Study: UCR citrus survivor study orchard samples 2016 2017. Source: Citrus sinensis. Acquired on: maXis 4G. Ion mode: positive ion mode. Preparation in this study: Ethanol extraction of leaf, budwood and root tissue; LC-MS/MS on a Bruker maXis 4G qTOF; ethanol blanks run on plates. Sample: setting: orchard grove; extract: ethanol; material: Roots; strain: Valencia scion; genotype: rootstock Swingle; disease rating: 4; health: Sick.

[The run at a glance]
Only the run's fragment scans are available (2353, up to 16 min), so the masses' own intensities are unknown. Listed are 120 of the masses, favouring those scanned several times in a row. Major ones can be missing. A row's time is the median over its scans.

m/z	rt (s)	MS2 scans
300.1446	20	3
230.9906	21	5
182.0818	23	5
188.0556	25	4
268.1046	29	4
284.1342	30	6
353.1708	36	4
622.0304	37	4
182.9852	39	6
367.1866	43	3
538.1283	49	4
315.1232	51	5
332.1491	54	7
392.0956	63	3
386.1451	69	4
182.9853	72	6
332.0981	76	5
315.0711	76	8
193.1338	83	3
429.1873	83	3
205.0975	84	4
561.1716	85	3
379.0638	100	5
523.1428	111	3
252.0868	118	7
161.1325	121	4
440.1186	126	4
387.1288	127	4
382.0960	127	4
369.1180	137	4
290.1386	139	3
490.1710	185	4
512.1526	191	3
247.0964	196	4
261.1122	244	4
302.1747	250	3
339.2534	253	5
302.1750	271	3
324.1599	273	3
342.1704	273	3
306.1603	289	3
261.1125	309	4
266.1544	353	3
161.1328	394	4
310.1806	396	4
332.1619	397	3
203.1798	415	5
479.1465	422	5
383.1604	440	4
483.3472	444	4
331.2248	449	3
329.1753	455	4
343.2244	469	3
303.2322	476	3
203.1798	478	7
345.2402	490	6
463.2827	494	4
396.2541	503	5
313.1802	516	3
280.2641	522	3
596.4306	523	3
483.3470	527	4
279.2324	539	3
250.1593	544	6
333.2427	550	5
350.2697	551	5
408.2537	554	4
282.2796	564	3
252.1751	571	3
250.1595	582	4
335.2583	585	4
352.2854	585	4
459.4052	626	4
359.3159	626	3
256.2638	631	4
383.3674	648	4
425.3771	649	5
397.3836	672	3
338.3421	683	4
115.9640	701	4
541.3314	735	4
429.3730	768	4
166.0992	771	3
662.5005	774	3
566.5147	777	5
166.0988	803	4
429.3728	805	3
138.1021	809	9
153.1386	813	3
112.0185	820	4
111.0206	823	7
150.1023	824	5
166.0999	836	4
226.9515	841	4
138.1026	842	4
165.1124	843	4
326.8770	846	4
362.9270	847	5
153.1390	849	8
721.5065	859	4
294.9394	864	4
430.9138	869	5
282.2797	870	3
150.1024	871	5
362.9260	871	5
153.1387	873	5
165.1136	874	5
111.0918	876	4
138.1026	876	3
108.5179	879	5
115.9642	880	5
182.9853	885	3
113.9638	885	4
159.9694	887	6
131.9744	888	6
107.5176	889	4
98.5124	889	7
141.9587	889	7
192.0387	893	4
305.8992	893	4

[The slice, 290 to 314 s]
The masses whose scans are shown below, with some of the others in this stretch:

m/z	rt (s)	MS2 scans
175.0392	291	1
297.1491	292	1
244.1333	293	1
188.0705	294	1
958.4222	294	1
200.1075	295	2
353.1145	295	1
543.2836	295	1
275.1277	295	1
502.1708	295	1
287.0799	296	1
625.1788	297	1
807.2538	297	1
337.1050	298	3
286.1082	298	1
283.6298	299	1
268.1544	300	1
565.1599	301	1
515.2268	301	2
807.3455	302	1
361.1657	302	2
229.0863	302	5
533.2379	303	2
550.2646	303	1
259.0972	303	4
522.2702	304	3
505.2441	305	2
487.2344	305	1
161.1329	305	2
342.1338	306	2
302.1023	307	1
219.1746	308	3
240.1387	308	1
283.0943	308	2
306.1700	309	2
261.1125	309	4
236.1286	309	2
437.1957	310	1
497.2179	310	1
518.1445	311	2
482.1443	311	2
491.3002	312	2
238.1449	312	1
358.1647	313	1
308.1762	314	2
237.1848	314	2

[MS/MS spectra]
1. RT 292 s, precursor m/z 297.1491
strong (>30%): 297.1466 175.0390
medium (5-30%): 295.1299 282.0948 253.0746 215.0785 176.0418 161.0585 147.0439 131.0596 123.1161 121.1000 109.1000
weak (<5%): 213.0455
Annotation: Ion C19H21O3+, likely [M+H]+ of C19H20O3; structure open. (p = 0.71).
Peak assignments: 123.1161: C9H15+; 147.0439: C9H7O2+; 175.0390: C10H7O3+; 297.1466: C19H21O3+ precursor

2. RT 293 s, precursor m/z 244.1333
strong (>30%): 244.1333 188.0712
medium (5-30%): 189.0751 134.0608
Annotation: Ion C15H18NO2+, likely [M+H]+ of C15H17NO2; structure open. (p = 0.99). Likely class: Quinolines and derivatives.
Chance of each structure for C15H17NO2 [M+H]+: Cn1c(=O)c2c(c3ccccc31)OC(C)(C)CC2 (20%); something else (80%)
Peak assignments: 134.0608: C8H8NO+; 188.0712: C11H10NO2+ (loss of C4H8); 244.1333: C15H18NO2+ precursor

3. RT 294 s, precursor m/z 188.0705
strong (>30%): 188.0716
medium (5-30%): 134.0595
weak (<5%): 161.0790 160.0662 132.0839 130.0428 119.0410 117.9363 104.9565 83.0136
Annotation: Ion formula C11H10NO2+; adduct and structure open. This scan alone may not settle the call. (p = 0.96).
Peak assignments: 83.0136: C4H3O2+; 134.0595: C8H8NO+ (loss of C3H2O); 188.0716: C11H10NO2+ precursor

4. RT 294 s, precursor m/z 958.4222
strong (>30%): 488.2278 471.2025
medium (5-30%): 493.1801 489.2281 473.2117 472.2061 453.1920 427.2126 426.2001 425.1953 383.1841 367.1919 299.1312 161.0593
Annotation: [2M+NH4]+ of C26H30O8; probably Limonin, CC1(C)OC2CC(=O)OCC23C1CC(=O)C1(C)C3CCC2(C)C(c3ccoc3)OC(=O)C3OC321 or a near isomer. This ion alone may not settle the call. (p = 0.76).
Peak assignments: 161.0593: C10H9O2+; 367.1919: C23H27O4+; 425.1953: C25H29O6+; 427.2126: C25H31O6+; 453.1920: C26H29O7+; 471.2025: C26H31O8+; 488.2278: C26H34NO8+; 489.2281: C30H33O6+; 493.1801: C35H25O3+

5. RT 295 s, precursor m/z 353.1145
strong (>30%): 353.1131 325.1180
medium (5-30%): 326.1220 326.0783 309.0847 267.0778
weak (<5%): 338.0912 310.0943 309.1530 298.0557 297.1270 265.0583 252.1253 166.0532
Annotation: Ranked ion formulas (unconfirmed): C19H17N2O5+ 0.11. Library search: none.

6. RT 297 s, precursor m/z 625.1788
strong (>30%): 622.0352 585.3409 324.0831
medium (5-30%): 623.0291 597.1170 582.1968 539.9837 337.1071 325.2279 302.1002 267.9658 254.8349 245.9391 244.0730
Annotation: Ion formula C32H30N2NaO10+; adduct and structure open. This scan alone may not settle the call. Much of the strong signal is not assigned to this ion.

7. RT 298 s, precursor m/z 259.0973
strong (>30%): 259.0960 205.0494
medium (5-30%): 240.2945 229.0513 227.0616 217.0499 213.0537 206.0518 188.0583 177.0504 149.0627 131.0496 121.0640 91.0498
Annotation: Best ion formula, uncertain: C15H15O4+.

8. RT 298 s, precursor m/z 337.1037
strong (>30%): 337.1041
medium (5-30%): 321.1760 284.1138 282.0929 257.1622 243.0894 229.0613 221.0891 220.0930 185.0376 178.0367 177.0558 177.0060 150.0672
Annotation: Best ion formula, uncertain: C18H18NaO5+. This ion alone may not settle the call.

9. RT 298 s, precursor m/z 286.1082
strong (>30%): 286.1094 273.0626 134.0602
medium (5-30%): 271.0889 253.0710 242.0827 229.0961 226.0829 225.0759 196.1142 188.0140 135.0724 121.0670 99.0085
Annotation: Ion formula C16H16NO4+; adduct and structure open. This scan alone may not settle the call.

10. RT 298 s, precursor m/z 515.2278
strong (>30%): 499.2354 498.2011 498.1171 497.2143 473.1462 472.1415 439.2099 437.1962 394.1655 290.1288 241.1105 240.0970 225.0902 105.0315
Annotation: Best ion formula, uncertain: C28H35O9+. This ion alone may not settle the call. Much of the strong signal is not assigned to this ion.

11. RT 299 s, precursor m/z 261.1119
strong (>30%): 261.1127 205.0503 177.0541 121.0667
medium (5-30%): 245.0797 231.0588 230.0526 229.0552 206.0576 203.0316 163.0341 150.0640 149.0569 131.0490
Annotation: Ion C15H17O4+, likely [M+H]+ of C15H16O4; structure open. (p = 0.83). Likely class: Coumarins and derivatives.
Peak assignments: 131.0490: C9H7O+; 177.0541: C10H9O3+ (loss of C5H8O); 205.0503: C11H9O4+ (loss of C4H8); 206.0576: C11H10O4+•; 261.1127: C15H17O4+ precursor

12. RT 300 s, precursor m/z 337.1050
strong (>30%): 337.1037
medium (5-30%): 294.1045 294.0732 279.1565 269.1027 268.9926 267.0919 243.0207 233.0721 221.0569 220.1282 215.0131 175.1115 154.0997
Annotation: Best ion formula, uncertain: C18H18NaO5+. This ion alone may not settle the call.

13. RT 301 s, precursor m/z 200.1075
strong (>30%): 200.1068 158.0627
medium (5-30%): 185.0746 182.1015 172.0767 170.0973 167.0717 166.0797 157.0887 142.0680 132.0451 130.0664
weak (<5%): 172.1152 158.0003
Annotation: Best ion formula, uncertain: C13H14NO+. This spectrum alone may not be enough to confirm it.

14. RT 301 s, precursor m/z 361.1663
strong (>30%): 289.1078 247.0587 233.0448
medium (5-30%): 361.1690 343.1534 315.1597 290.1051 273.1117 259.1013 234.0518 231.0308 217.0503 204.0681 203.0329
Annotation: Ion formula C20H25O6+; adduct and structure open. This scan alone may not settle the call. (p = 0.91).
Peak assignments: 217.0503: C12H9O4+; 233.0448: C12H9O5+; 234.0518: C12H10O5+•; 273.1117: C16H17O4+ (loss of C4H8O2); 289.1078: C16H17O5+ (loss of C4H8O); 315.1597: C19H23O4+ (loss of CH2O2); 361.1690: C20H25O6+ precursor

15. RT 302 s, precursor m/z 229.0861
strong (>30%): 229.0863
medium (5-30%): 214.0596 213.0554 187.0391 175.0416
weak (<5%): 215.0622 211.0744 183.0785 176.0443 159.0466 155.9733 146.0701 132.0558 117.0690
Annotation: Ion formula C14H13O3+; adduct and structure open. This scan alone may not settle the call.

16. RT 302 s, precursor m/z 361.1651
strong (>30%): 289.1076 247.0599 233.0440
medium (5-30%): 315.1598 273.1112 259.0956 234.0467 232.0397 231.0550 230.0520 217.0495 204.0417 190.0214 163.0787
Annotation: Ion C20H25O6+, likely [M+H]+ of C20H24O6; structure open. (p = 0.91).
Peak assignments: 217.0495: C12H9O4+; 233.0440: C12H9O5+; 247.0599: C13H11O5+; 289.1076: C16H17O5+ (loss of C4H8O); 315.1598: C19H23O4+ (loss of CH2O2)

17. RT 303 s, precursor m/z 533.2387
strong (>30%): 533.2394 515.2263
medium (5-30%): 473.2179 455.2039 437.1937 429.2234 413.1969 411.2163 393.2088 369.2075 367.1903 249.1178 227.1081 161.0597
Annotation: Ion formula C28H37O10+; adduct and structure open.

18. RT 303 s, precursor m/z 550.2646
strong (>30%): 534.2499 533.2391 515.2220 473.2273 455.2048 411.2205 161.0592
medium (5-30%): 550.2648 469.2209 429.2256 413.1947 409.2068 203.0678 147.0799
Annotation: Ion formula C28H40NO10+; adduct and structure open. This ion alone may not settle the call.

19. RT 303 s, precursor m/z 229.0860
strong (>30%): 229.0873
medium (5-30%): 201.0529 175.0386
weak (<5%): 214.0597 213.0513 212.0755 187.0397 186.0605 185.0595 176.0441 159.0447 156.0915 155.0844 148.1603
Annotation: Ion formula C14H13O3+; adduct and structure open.

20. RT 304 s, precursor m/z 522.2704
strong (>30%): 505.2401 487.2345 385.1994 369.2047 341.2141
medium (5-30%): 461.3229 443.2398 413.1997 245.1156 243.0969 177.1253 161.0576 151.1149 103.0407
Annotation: Ion formula C27H40NO9+; adduct and structure open.

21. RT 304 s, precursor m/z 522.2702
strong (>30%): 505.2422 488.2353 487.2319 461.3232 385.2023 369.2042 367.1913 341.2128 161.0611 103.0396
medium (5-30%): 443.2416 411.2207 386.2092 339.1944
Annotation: Ion C27H40NO9+, likely [M+NH4]+ of C27H36O9; structure open.

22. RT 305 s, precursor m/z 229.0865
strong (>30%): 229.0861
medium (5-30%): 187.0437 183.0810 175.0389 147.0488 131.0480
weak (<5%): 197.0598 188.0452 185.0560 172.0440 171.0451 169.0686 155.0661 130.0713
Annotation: Ion C14H13O3+, likely [M+H]+ of C14H12O3; structure open.

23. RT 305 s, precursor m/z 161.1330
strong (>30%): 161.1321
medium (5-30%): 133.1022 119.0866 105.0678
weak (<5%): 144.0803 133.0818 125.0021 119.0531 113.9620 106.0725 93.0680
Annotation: Ion formula C12H17+; adduct and structure open. This scan alone may not settle the call.

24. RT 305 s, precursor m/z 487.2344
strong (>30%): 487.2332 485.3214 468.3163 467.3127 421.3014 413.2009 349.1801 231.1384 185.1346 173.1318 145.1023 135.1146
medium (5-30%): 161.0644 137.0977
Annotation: Best ion formula, uncertain: C27H35O8+. May be an in-source fragment. Much of the strong signal is not assigned to this ion.

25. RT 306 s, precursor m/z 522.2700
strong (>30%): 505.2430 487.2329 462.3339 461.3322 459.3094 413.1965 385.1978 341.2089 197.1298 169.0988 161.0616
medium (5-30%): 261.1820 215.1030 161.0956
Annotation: Best ion formula, uncertain: C27H40NO9+.

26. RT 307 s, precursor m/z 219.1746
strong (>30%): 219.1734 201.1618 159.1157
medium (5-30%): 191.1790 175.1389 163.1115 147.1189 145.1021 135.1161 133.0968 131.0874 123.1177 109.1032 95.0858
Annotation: Ion formula C15H23O+; adduct and structure open.

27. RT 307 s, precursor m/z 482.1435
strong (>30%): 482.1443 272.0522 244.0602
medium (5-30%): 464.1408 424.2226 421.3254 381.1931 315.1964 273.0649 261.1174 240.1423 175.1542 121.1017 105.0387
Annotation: Best ion formula, uncertain: C25H24NO9+. This scan alone may not settle the call.

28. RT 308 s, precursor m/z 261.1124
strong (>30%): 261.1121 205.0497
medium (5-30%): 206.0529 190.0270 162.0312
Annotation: Ion formula C15H17O4+; adduct and structure open. (p = 1.00).
Peak assignments: 162.0312: C9H6O3+•; 190.0270: C10H6O4+•; 205.0497: C11H9O4+ (loss of C4H8); 261.1121: C15H17O4+ precursor

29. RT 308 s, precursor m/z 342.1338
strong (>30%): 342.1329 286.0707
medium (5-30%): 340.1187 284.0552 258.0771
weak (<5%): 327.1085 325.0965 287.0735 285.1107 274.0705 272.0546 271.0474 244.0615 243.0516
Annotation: Ion C19H20NO5+, likely [M+H]+ of C19H19NO5; structure open. (p = 0.93). Likely class: Quinolines and derivatives.
Peak assignments: 244.0615: C13H10NO4+ (loss of C6H10O); 258.0771: C14H12NO4+ (loss of C5H8O); 274.0705: C14H12NO5+ (loss of C5H8); 284.0552: C15H10NO5+ (loss of C4H10); 286.0707: C15H12NO5+ (loss of C4H8); 342.1329: C19H20NO5+ precursor

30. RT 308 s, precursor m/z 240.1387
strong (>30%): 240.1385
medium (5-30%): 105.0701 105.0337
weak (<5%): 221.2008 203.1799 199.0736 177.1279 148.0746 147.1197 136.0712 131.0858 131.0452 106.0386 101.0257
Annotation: Best ion formula, uncertain: C16H18NO+. (p = 0.86).
Peak assignments: 105.0337: C7H5O+; 105.0701: C8H9+; 131.0858: C10H11+; 240.1385: C16H18NO+ precursor

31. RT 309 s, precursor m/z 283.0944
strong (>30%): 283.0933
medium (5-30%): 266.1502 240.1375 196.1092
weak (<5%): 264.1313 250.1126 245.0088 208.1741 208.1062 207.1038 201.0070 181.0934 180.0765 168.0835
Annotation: Elutes with scan 11, and together they fit one molecule, C15H16O4, as [M+H]+ there and [M+Na]+ here. That would make the ion C15H16NaO4+.

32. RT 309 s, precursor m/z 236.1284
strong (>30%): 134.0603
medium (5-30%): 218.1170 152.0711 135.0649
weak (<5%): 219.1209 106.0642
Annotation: Ion C13H18NO3+, likely [M+H]+ of C13H17NO3; structure open. (p = 1.00). Likely class: Benzene and substituted derivatives.
Chance of each structure for C13H17NO3 [M+H]+: 2-[methyl(pentanoyl)amino]benzoic acid, CCCCC(=O)N(C)c1ccccc1C(=O)O (8%); 2-[methyl(3-methylbutanoyl)amino]benzoic acid, CC(C)CC(=O)N(C)c1ccccc1C(=O)O (7%); something else (85%)
Peak assignments: 134.0603: C8H8NO+; 152.0711: C8H10NO2+ (loss of C5H8O); 218.1170: C13H16NO2+ (loss of H2O)

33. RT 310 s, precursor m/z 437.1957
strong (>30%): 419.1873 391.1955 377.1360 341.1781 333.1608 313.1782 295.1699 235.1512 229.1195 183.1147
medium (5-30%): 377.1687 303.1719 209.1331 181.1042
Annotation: No formula scored well. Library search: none.

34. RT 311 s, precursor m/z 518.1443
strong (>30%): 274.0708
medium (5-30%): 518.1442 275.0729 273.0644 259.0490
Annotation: Ion formula C28H24NO9+; adduct and structure open. (p = 0.98). Likely class: Quinolines and derivatives.
Peak assignments: 273.0644: C14H11NO5+•; 274.0708: C14H12NO5+; 518.1442: C28H24NO9+ precursor

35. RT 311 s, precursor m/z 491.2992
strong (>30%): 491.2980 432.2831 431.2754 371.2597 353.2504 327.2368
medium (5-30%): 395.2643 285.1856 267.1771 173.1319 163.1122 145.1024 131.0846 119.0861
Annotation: Low-mass fragments fit 163.1122 C11H15O+, 119.0861 C9H11+. No formula scored well. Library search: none.

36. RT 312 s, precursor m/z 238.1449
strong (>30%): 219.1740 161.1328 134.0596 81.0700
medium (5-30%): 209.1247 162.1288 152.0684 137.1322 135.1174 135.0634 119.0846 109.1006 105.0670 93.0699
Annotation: Low-mass fragments fit 161.1328 C12H17+, 137.1322 C10H17+, 135.1174 C10H15+, 93.0699 C7H9+, 81.0700 C6H9+. No formula scored well. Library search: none.

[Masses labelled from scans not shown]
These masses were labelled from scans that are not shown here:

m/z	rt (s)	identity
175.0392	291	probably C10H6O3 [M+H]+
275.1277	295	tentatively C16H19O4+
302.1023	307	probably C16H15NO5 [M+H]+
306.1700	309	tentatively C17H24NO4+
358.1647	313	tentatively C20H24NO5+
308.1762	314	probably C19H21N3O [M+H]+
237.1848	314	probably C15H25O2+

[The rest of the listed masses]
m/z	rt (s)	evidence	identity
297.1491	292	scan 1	probably C19H20O3 [M+H]+
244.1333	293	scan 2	probably C15H17NO2 [M+H]+
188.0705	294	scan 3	probably C11H10NO2+
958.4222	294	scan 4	likely Limonin or an isomer, C26H30O8 [2M+NH4]+
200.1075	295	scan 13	tentatively C13H14NO+
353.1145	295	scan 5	unknown
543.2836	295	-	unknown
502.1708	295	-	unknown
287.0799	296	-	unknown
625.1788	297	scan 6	probably C32H30N2NaO10+ (the spectrum may be mixed)
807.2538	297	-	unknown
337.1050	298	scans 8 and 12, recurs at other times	tentatively C18H18NaO5+ (perhaps background, or a peak's tail)
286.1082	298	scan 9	probably C16H16NO4+
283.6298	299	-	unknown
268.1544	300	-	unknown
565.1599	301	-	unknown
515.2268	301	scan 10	tentatively C28H35O9+ (the spectrum may be mixed)
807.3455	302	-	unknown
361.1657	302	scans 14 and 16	probably C20H24O6 [M+H]+
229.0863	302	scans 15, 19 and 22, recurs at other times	probably C14H12O3 [M+H]+ (perhaps background, or a peak's tail)
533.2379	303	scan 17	probably C28H37O10+
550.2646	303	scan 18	probably C28H40NO10+
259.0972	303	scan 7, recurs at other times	tentatively C15H15O4+ (perhaps background, or a peak's tail)
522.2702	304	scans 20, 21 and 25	probably C27H36O9 [M+NH4]+
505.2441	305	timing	probably [M+H]+ of the molecule that gives 522.2702 (C27H36O9)
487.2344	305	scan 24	tentatively C27H35O8+ (the spectrum may be mixed)
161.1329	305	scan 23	probably C12H17+
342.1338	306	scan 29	probably C19H19NO5 [M+H]+
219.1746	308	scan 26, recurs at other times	probably C15H23O+ (perhaps background, or a peak's tail)
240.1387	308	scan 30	tentatively C16H18NO+
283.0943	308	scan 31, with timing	probably [M+Na]+ of the molecule that gives 261.1125 (C15H16O4)
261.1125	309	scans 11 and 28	probably C15H16O4 [M+H]+
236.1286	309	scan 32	probably C13H17NO3 [M+H]+
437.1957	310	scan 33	unknown
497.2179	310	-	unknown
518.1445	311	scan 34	C28H24NO9+
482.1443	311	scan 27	tentatively C25H24NO9+
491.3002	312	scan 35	unknown
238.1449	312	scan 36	unknown

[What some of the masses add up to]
- At 304 s, 2 masses probably come from one molecule, C27H36O9: 522.2702 [M+NH4]+ and 505.2441 [M+H]+.
- At 309 s, 2 masses probably come from one molecule, C15H16O4: 261.1125 [M+H]+ and 283.0943 [M+Na]+.